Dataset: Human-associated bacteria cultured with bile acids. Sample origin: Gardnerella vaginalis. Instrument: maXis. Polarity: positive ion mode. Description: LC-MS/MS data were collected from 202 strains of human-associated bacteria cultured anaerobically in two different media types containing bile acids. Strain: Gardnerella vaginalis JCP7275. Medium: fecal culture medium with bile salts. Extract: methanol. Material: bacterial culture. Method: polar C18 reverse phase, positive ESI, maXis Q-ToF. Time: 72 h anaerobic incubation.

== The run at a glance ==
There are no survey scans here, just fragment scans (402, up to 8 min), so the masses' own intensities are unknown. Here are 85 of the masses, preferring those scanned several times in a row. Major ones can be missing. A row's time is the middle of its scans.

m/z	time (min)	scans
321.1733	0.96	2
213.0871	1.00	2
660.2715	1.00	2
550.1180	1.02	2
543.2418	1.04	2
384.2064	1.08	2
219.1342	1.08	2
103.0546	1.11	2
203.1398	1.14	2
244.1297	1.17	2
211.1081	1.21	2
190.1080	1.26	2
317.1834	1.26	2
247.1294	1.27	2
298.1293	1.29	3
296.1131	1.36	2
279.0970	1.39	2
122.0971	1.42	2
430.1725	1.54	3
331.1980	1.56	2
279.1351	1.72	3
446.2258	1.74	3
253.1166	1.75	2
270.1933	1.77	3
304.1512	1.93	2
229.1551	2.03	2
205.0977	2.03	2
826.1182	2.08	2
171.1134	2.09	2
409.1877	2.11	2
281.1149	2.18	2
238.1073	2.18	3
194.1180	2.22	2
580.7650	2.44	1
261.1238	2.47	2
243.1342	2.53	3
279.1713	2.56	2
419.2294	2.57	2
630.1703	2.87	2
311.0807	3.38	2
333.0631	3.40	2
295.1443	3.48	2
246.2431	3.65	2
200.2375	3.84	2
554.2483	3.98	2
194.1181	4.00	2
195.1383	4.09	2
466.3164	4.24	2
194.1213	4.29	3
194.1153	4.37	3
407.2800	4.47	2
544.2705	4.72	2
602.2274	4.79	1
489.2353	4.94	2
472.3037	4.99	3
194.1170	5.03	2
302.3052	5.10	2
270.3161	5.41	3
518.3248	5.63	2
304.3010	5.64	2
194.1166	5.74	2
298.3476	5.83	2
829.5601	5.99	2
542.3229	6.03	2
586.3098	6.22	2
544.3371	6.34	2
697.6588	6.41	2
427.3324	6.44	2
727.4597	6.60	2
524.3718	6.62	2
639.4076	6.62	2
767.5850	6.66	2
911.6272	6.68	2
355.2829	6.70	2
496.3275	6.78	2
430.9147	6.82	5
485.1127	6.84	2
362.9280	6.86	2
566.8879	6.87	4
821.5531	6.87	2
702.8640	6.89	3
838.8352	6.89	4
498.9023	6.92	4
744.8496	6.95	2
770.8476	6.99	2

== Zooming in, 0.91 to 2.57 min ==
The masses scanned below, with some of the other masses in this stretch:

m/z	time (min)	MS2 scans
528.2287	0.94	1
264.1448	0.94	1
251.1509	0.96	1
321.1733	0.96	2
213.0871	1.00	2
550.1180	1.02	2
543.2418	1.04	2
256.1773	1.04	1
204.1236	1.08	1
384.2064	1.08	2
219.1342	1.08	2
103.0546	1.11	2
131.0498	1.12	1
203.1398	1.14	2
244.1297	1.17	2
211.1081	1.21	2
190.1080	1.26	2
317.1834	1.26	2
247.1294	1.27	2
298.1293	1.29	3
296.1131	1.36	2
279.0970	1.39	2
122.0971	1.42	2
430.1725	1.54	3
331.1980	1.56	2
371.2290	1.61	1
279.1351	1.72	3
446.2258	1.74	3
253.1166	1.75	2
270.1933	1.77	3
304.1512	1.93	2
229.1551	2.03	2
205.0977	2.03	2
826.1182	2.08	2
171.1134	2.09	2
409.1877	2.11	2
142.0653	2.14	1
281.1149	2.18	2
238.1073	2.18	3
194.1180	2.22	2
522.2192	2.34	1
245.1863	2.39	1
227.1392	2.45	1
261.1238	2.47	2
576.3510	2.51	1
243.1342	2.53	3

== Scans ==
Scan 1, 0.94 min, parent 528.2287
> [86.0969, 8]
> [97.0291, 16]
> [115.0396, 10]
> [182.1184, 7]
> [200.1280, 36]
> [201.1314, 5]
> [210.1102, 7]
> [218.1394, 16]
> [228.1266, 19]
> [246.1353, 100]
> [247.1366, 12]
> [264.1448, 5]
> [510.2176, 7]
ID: Composition C21H38NO14+; not identified further. Confidence 0.97.
Peak assignments:
m/z 86.0969 C5H12N+
m/z 97.0291 C5H5O2+
m/z 115.0396 C5H7O3+
m/z 182.1184 C10H16NO2+
m/z 200.1280 C10H18NO3+
m/z 218.1394 C10H20NO4+
m/z 246.1353 C11H20NO5+
m/z 264.1448 C11H22NO6+
m/z 510.2176 C21H36NO13+ loss of H2O

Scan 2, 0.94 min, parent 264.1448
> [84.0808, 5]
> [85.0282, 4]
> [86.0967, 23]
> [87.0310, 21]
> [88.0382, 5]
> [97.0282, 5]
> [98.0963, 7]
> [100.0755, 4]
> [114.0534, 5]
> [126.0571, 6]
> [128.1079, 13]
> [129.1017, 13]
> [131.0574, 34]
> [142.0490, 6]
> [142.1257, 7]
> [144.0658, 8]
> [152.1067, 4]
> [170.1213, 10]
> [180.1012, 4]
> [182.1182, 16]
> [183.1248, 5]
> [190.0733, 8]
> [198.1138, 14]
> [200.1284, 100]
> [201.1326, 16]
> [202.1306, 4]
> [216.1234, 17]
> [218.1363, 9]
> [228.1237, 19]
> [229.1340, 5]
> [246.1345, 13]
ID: Likely formula C11H21NO6 ([M+H]+, ion C11H22NO6+). Confidence 0.94. Likely class: Carboxylic acids and derivatives.
Ranked candidates for C11H21NO6 [M+H]+:
CC(C)CC(NCC(=O)C(O)C(O)CO)C(=O)O (19%)
CC(C)CC(NCC1(O)OCC(O)C1O)C(=O)O (in silico) (16%)
something else (65%)
Peak assignments:
m/z 84.0808 C5H10N+
m/z 85.0282 C4H5O2+
m/z 86.0967 C5H12N+
m/z 97.0282 C5H5O2+
m/z 98.0963 C6H12N+
m/z 100.0755 C5H10NO+
m/z 128.1079 C7H14NO+
m/z 142.0490 C6H8NO3+
m/z 144.0658 C6H10NO3+
m/z 152.1067 C9H14NO+
m/z 180.1012 C10H14NO2+
m/z 182.1182 C10H16NO2+
m/z 198.1138 C10H16NO3+
m/z 200.1284 C10H18NO3+ loss of CH2O2 + H2O
m/z 216.1234 C10H18NO4+ loss of CH4O2
m/z 228.1237 C11H18NO4+ loss of 2 H2O
m/z 246.1345 C11H20NO5+ loss of H2O

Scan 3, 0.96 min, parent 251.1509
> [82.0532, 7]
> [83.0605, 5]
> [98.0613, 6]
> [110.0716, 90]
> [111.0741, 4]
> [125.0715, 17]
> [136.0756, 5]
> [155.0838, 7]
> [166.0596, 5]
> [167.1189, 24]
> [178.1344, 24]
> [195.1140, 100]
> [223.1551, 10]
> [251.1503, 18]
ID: Likely formula C12H18N4O2 ([M+H]+, ion C12H19N4O2+). Confidence 0.84. Likely class: Carboxylic acids and derivatives.
Ranked candidates for C12H18N4O2 [M+H]+:
Cyclo(histidyl-leucyl), CC(C)CC1NC(=O)C(Cc2cnc[nH]2)NC1=O (37%)
something else (63%)
Peak assignments:
m/z 83.0605 C4H7N2+
m/z 110.0716 C5H8N3+
m/z 125.0715 C6H9N2O+
m/z 136.0756 C8H10NO+
m/z 167.1189 C9H15N2O+ loss of C3H4N2O
m/z 178.1344 C10H16N3+ loss of C2H3NO2
m/z 195.1140 C10H15N2O2+ loss of C2H4N2
m/z 223.1551 C11H19N4O+ loss of CO
m/z 251.1503 precursor

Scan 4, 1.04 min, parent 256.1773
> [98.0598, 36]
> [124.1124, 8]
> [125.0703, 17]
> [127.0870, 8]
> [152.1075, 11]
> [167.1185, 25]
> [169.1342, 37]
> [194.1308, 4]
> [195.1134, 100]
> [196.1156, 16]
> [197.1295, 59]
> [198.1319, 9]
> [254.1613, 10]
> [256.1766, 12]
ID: Ion formula probably C11H22N5O2+. Confidence 0.67. Likely class: Carboxylic acids and derivatives.
Ranked candidates for C11H21N5O2 [M+H]+:
CC(C)C1NC(=O)C(CCCNC(=N)N)NC1=O (in silico) (16%)
something else (84%)
Peak assignments:
m/z 98.0598 C5H8NO+
m/z 124.1124 C8H14N+
m/z 125.0703 C6H9N2O+
m/z 127.0870 C6H11N2O+
m/z 152.1075 C9H14NO+
m/z 167.1185 C9H15N2O+ loss of C2H7N3O
m/z 169.1342 C9H17N2O+ loss of C2H5N3O
m/z 195.1134 C10H15N2O2+ loss of CH7N3
m/z 197.1295 C10H17N2O2+ loss of CH5N3
m/z 256.1766 precursor

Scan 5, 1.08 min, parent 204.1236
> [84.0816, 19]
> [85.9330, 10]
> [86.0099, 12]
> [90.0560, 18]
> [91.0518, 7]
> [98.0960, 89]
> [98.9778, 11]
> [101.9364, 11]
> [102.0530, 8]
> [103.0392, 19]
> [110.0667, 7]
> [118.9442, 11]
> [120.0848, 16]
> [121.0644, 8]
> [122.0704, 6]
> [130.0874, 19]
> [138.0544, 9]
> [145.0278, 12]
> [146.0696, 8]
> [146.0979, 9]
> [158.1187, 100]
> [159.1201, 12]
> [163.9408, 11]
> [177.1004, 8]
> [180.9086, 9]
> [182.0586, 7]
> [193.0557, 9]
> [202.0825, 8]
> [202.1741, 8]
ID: Composition C9H18NO4+; not identified further. Confidence 1.00. Likely class: Carboxylic acids and derivatives.
Peak assignments:
m/z 84.0816 C5H10N+
m/z 90.0560 C3H8NO2+
m/z 98.0960 C6H12N+
m/z 103.0392 C4H7O3+
m/z 121.0644 C8H9O+
m/z 130.0874 C6H12NO2+ loss of C3H6O2
m/z 138.0544 C7H8NO2+
m/z 158.1187 C8H16NO2+ loss of CH2O2

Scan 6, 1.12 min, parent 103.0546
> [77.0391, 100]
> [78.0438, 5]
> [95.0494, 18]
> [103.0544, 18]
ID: Composition C8H7+; not identified further. Confidence 0.99.
Peak assignments:
m/z 77.0391 C6H5+ loss of C2H2
m/z 103.0544 precursor

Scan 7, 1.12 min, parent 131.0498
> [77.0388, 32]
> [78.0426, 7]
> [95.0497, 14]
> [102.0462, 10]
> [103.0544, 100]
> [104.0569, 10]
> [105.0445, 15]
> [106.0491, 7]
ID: Composition C9H7O+; not identified further. Confidence 1.00.
Peak assignments:
m/z 77.0388 C6H5+ loss of C3H2O
m/z 103.0544 C8H7+ loss of CO

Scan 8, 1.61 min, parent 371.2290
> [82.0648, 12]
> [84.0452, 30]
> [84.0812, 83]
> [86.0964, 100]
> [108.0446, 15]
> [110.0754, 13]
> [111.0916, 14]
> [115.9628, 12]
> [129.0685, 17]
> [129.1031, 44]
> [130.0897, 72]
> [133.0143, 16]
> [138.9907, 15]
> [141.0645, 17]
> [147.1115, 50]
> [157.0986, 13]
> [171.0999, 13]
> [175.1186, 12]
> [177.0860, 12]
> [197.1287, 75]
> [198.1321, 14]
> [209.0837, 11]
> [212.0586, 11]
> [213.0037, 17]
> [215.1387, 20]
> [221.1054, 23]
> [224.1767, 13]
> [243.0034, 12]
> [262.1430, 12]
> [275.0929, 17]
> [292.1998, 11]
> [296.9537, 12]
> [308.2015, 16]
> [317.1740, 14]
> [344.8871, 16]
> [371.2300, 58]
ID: Composition C17H31N4O5+; not identified further. Confidence 0.97.
Peak assignments:
m/z 82.0648 C5H8N+
m/z 84.0452 C4H6NO+
m/z 84.0812 C5H10N+
m/z 86.0964 C5H12N+
m/z 108.0446 C6H6NO+
m/z 111.0916 C6H11N2+
m/z 129.1031 C6H13N2O+
m/z 175.1186 C6H15N4O2+
m/z 177.0860 C6H13N2O4+
m/z 197.1287 C10H17N2O2+
m/z 209.0837 C14H11NO+•
m/z 215.1387 C10H19N2O3+
m/z 221.1054 C12H15NO3+•
m/z 224.1767 C12H22N3O+
m/z 262.1430 C15H20NO3+
m/z 317.1740 C17H23N3O3+•
m/z 371.2300 precursor

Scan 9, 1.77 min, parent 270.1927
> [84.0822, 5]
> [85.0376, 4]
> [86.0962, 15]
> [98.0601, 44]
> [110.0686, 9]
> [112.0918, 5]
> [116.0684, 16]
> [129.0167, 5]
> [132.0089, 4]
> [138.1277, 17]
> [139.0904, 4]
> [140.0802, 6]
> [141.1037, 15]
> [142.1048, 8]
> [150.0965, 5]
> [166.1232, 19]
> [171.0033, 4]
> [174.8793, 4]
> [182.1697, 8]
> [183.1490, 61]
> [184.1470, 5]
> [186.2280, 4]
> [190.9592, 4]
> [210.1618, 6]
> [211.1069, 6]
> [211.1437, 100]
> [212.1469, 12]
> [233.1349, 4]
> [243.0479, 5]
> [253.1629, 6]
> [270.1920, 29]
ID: Likely formula C12H23N5O2 ([M+H]+, ion C12H24N5O2+). Confidence 0.94. Likely class: Carboxylic acids and derivatives.
Ranked candidates for C12H23N5O2 [M+H]+:
cyclo(L-Leu-Arg), CC(C)CC1NC(=O)C(CCCNC(=N)N)NC1=O (49%)
CCC(C)C1NC(=O)C(CCCNC(=N)N)NC1=O (in silico) (8%)
something else (43%)
Peak assignments:
m/z 86.0962 C5H12N+
m/z 98.0601 C5H8NO+
m/z 138.1277 C9H16N+
m/z 166.1232 C10H16NO+
m/z 183.1490 C10H19N2O+ loss of C2H5N3O
m/z 211.1437 C11H19N2O2+ loss of CH5N3
m/z 270.1920 precursor

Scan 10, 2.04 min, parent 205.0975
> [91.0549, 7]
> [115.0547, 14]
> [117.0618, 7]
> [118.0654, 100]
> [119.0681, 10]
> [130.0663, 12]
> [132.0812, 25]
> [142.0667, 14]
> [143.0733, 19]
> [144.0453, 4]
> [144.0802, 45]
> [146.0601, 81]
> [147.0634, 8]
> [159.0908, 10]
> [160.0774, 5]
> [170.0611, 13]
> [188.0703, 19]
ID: Neutral formula C11H12N2O2 ([M+H]+); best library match Tryptophan, SMILES NC(Cc1c[nH]c2ccccc12)C(=O)O. Belongs to Organoheterocyclic compounds / Indoles and derivatives.
Peak assignments:
m/z 91.0549 C7H7+
m/z 115.0547 C9H7+ loss of C2H6N2O2
m/z 118.0654 C8H8N+ (piece *c1c[nH]c2ccccc12)
m/z 130.0663 C9H8N+ indolylmethyl (quinolinium)
m/z 132.0812 C9H10N+ (piece *Cc1c[nH]c2ccccc12)
m/z 143.0733 C10H9N+•
m/z 144.0802 C10H10N+ loss of CH3NO2
m/z 146.0601 C9H8NO+ loss of C2H5NO
m/z 159.0908 C10H11N2+ tryptophan immonium
m/z 170.0611 C11H8NO+ loss of H2O + NH3
m/z 188.0703 C11H10NO2+ loss of NH3

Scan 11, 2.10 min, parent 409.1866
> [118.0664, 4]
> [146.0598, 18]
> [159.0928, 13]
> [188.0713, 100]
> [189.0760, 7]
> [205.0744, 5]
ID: Likely formula C22H24N4O4 ([M+H]+, ion C22H25N4O4+). Confidence 0.91.
Ranked candidates:
CC(=O)NC(=Cc1ccccc1)C(=O)NC(Cc1c[nH]c2ccccc12)C(=O)O as [M+NH4]+ (6%)
NC(Cc1ccccc1)C(=O)NCC(=O)NC(Cc1c[nH]c2ccccc12)C(=O)O as [M+H]+ (5%)
NCC(=O)NC(Cc1ccccc1)C(=O)NC(Cc1c[nH]c2ccccc12)C(=O)O as [M+H]+ (4%)
something else (85%)
Peak assignments:
m/z 146.0598 C9H8NO+
m/z 159.0928 C10H11N2+
m/z 188.0713 C11H10NO2+

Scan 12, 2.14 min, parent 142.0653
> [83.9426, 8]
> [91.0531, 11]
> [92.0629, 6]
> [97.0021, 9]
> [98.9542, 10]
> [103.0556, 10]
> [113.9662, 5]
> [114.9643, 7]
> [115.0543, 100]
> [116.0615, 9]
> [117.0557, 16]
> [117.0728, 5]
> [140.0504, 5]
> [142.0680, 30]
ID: Composition C10H8N+; not identified further. Confidence 0.98.
Peak assignments:
m/z 115.0543 C9H7+ loss of HCN

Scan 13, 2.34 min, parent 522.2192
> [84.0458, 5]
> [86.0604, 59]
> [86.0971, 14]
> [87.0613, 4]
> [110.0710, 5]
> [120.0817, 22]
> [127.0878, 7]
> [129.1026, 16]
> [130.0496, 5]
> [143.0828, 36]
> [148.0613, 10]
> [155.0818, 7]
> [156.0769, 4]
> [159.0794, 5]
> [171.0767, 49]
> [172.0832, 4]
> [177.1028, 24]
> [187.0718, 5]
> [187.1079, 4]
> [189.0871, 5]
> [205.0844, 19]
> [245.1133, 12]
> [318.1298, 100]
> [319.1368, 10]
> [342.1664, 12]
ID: Likely formula C23H31N5O9 ([M+H]+, ion C23H32N5O9+). Confidence 0.98.
Ranked candidates for C23H31N5O9 [M+H]+:
NCC(=O)NC(Cc1ccccc1)C(=O)N1CC(O)CC1C(=O)NCC(=O)NC(CCC(=O)O)C(=O)O (in silico) (15%)
something else (85%)
Peak assignments:
m/z 86.0604 C4H8NO+
m/z 86.0971 C5H12N+
m/z 110.0710 C5H8N3+
m/z 120.0817 C8H10N+
m/z 127.0878 C6H11N2O+
m/z 129.1026 C6H13N2O+
m/z 130.0496 C5H8NO3+
m/z 155.0818 C7H11N2O2+
m/z 156.0769 C6H10N3O2+
m/z 171.0767 C7H11N2O3+
m/z 172.0832 C5H10N5O2+
m/z 177.1028 C10H13N2O+
m/z 187.0718 C7H11N2O4+
m/z 187.1079 C8H15N2O3+
m/z 189.0871 C7H13N2O4+
m/z 205.0844 C10H11N3O2+•
m/z 245.1133 C10H17N2O5+
m/z 318.1298 C12H20N3O7+
m/z 342.1664 C15H24N3O6+

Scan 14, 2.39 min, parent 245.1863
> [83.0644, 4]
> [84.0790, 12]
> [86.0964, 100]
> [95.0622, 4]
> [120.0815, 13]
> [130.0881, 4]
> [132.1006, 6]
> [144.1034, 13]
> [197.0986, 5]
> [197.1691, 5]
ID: Likely formula C12H24N2O3 ([M+H]+, ion C12H25N2O3+). Confidence 0.91. Likely class: Carboxylic acids and derivatives.
Ranked candidates for C12H24N2O3 [M+H]+:
Leucylleucine, CC(C)CC(N)C(=O)NC(CC(C)C)C(=O)O (7%)
H-Leu-Ile-OH, CCC(C)C(NC(=O)C(N)CC(C)C)C(=O)O (6%)
something else (87%)
Peak assignments:
m/z 86.0964 C5H12N+
m/z 120.0815 C8H10N+

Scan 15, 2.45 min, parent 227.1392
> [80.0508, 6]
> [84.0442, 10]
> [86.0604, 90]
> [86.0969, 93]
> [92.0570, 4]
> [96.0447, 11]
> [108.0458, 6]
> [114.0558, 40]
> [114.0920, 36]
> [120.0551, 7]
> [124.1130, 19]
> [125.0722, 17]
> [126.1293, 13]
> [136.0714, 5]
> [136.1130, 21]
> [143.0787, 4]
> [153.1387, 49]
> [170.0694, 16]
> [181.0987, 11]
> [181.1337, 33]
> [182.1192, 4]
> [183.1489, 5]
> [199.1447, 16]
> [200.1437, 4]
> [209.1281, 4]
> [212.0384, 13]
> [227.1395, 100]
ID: Level 3: C11H18N2O3 | [M+H]+ | cyclo(L-Leu-L-4-Hyp) or isomer | CC(C)CC1NC(=O)C2CC(O)CN2C1=O. Belongs to Carboxylic acids and derivatives.
Peak assignments:
m/z 86.0604 C4H8NO+
m/z 86.0969 C5H12N+
m/z 114.0558 C5H8NO2+
m/z 114.0920 C6H12NO+
m/z 124.1130 C8H14N+
m/z 136.1130 C9H14N+ loss of C2H5NO3
m/z 153.1387 C9H17N2+ loss of C2H2O3
m/z 170.0694 C7H10N2O3+•
m/z 181.1337 C10H17N2O+ loss of CH2O2
m/z 183.1489 C10H19N2O+ loss of CO2
m/z 199.1447 C10H19N2O2+ loss of CO
m/z 227.1395 precursor

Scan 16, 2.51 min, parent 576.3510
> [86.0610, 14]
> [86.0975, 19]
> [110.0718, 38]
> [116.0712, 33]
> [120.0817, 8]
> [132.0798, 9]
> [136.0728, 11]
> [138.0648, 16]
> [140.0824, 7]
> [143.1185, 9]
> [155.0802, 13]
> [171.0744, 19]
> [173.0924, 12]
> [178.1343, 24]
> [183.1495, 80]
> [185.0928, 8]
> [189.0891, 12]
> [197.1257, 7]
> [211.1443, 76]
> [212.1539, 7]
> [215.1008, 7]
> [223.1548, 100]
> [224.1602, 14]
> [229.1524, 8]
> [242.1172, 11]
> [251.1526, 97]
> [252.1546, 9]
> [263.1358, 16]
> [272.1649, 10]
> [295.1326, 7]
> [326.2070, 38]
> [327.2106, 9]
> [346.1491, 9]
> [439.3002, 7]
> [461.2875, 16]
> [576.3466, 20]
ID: Likely formula C28H45N7O6 ([M+H]+, ion C28H46N7O6+). Confidence 0.96.
Ranked candidates for C28H45N7O6 [M+H]+:
CC(C)CC(NC(=O)C1CCCN1C(=O)C(CC(C)C)NC(=O)C(N)Cc1cnc[nH]1)C(=O)N1CCCC1C(=O)O (5%)
CCC(C)C(NC(=O)C1CCCN1C(=O)C(NC(=O)C(N)Cc1cnc[nH]1)C(C)CC)C(=O)N1CCCC1C(=O)O (in silico) (4%)
CC(C)CC(N)C(=O)NC(Cc1cnc[nH]1)C(=O)N1CCCC1C(=O)NC(CC(C)C)C(=O)N1CCCC1C(=O)O (in silico) (3%)
something else (88%)
Peak assignments:
m/z 86.0610 C4H8NO+
m/z 86.0975 C5H12N+
m/z 110.0718 C5H8N3+
m/z 116.0712 C5H10NO2+
m/z 120.0817 C8H10N+
m/z 132.0798 C9H10N+
m/z 140.0824 C6H10N3O+
m/z 143.1185 C7H15N2O+
m/z 155.0802 C5H9N5O+•
m/z 171.0744 C5H9N5O2+•
m/z 173.0924 C7H13N2O3+
m/z 178.1343 C10H16N3+
m/z 183.1495 C10H19N2O+
m/z 185.0928 C8H13N2O3+
m/z 189.0891 C8H9N6+
m/z 197.1257 C5H17N4O4+
m/z 211.1443 C11H19N2O2+
m/z 242.1172 C15H16NO2+
m/z 251.1526 C14H21NO3+•
m/z 263.1358 C9H19N4O5+
m/z 272.1649 C17H22NO2+
m/z 295.1326 C19H19O3+
m/z 439.3002 C21H39N6O4+
m/z 576.3466 precursor

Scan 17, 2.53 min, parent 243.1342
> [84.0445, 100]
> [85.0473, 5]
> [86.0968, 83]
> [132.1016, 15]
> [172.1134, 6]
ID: Composition C11H19N2O4+; not identified further. Confidence 1.00.
Peak assignments:
m/z 84.0445 C4H6NO+
m/z 86.0968 C5H12N+
m/z 132.1016 C6H14NO2+

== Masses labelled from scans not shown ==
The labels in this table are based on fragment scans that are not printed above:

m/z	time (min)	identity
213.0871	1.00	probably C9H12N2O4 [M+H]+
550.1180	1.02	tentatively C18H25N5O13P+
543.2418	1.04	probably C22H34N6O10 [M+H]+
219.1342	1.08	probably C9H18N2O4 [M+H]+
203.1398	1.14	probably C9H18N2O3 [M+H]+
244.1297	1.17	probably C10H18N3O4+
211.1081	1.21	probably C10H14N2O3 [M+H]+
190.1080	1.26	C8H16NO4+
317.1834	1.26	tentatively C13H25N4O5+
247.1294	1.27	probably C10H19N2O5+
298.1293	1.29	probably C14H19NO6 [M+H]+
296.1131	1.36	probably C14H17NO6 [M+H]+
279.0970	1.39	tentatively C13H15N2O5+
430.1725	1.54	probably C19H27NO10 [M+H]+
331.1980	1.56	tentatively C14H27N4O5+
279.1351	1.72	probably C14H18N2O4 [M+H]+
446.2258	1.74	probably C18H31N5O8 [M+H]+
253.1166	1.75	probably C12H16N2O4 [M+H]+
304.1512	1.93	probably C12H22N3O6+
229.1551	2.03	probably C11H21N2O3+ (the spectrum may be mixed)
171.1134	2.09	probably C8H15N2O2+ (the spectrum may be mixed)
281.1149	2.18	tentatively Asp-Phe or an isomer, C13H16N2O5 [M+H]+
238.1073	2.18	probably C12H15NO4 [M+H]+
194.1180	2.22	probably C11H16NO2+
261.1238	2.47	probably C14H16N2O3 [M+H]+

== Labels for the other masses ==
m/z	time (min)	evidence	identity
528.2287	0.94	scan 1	C21H38NO14+
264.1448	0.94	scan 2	probably C11H21NO6 [M+H]+
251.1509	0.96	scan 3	probably C12H18N4O2 [M+H]+
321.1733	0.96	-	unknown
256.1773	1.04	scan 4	tentatively C11H22N5O2+
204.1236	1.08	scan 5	C9H18NO4+
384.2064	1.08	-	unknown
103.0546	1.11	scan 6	C8H7+
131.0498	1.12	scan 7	C9H7O+
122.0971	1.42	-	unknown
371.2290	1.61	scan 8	C17H31N4O5+
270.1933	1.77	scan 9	probably C12H23N5O2 [M+H]+
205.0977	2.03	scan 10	putatively Tryptophan, C11H12N2O2 [M+H]+
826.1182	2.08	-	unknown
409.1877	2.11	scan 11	probably C22H24N4O4 [M+H]+
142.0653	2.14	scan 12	C10H8N+
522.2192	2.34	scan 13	probably C23H31N5O9 [M+H]+
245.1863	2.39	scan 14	probably C12H24N2O3 [M+H]+
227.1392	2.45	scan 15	tentatively cyclo(L-Leu-L-4-Hyp) or an isomer, C11H18N2O3 [M+H]+
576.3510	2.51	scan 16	probably C28H45N7O6 [M+H]+
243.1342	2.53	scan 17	C11H19N2O4+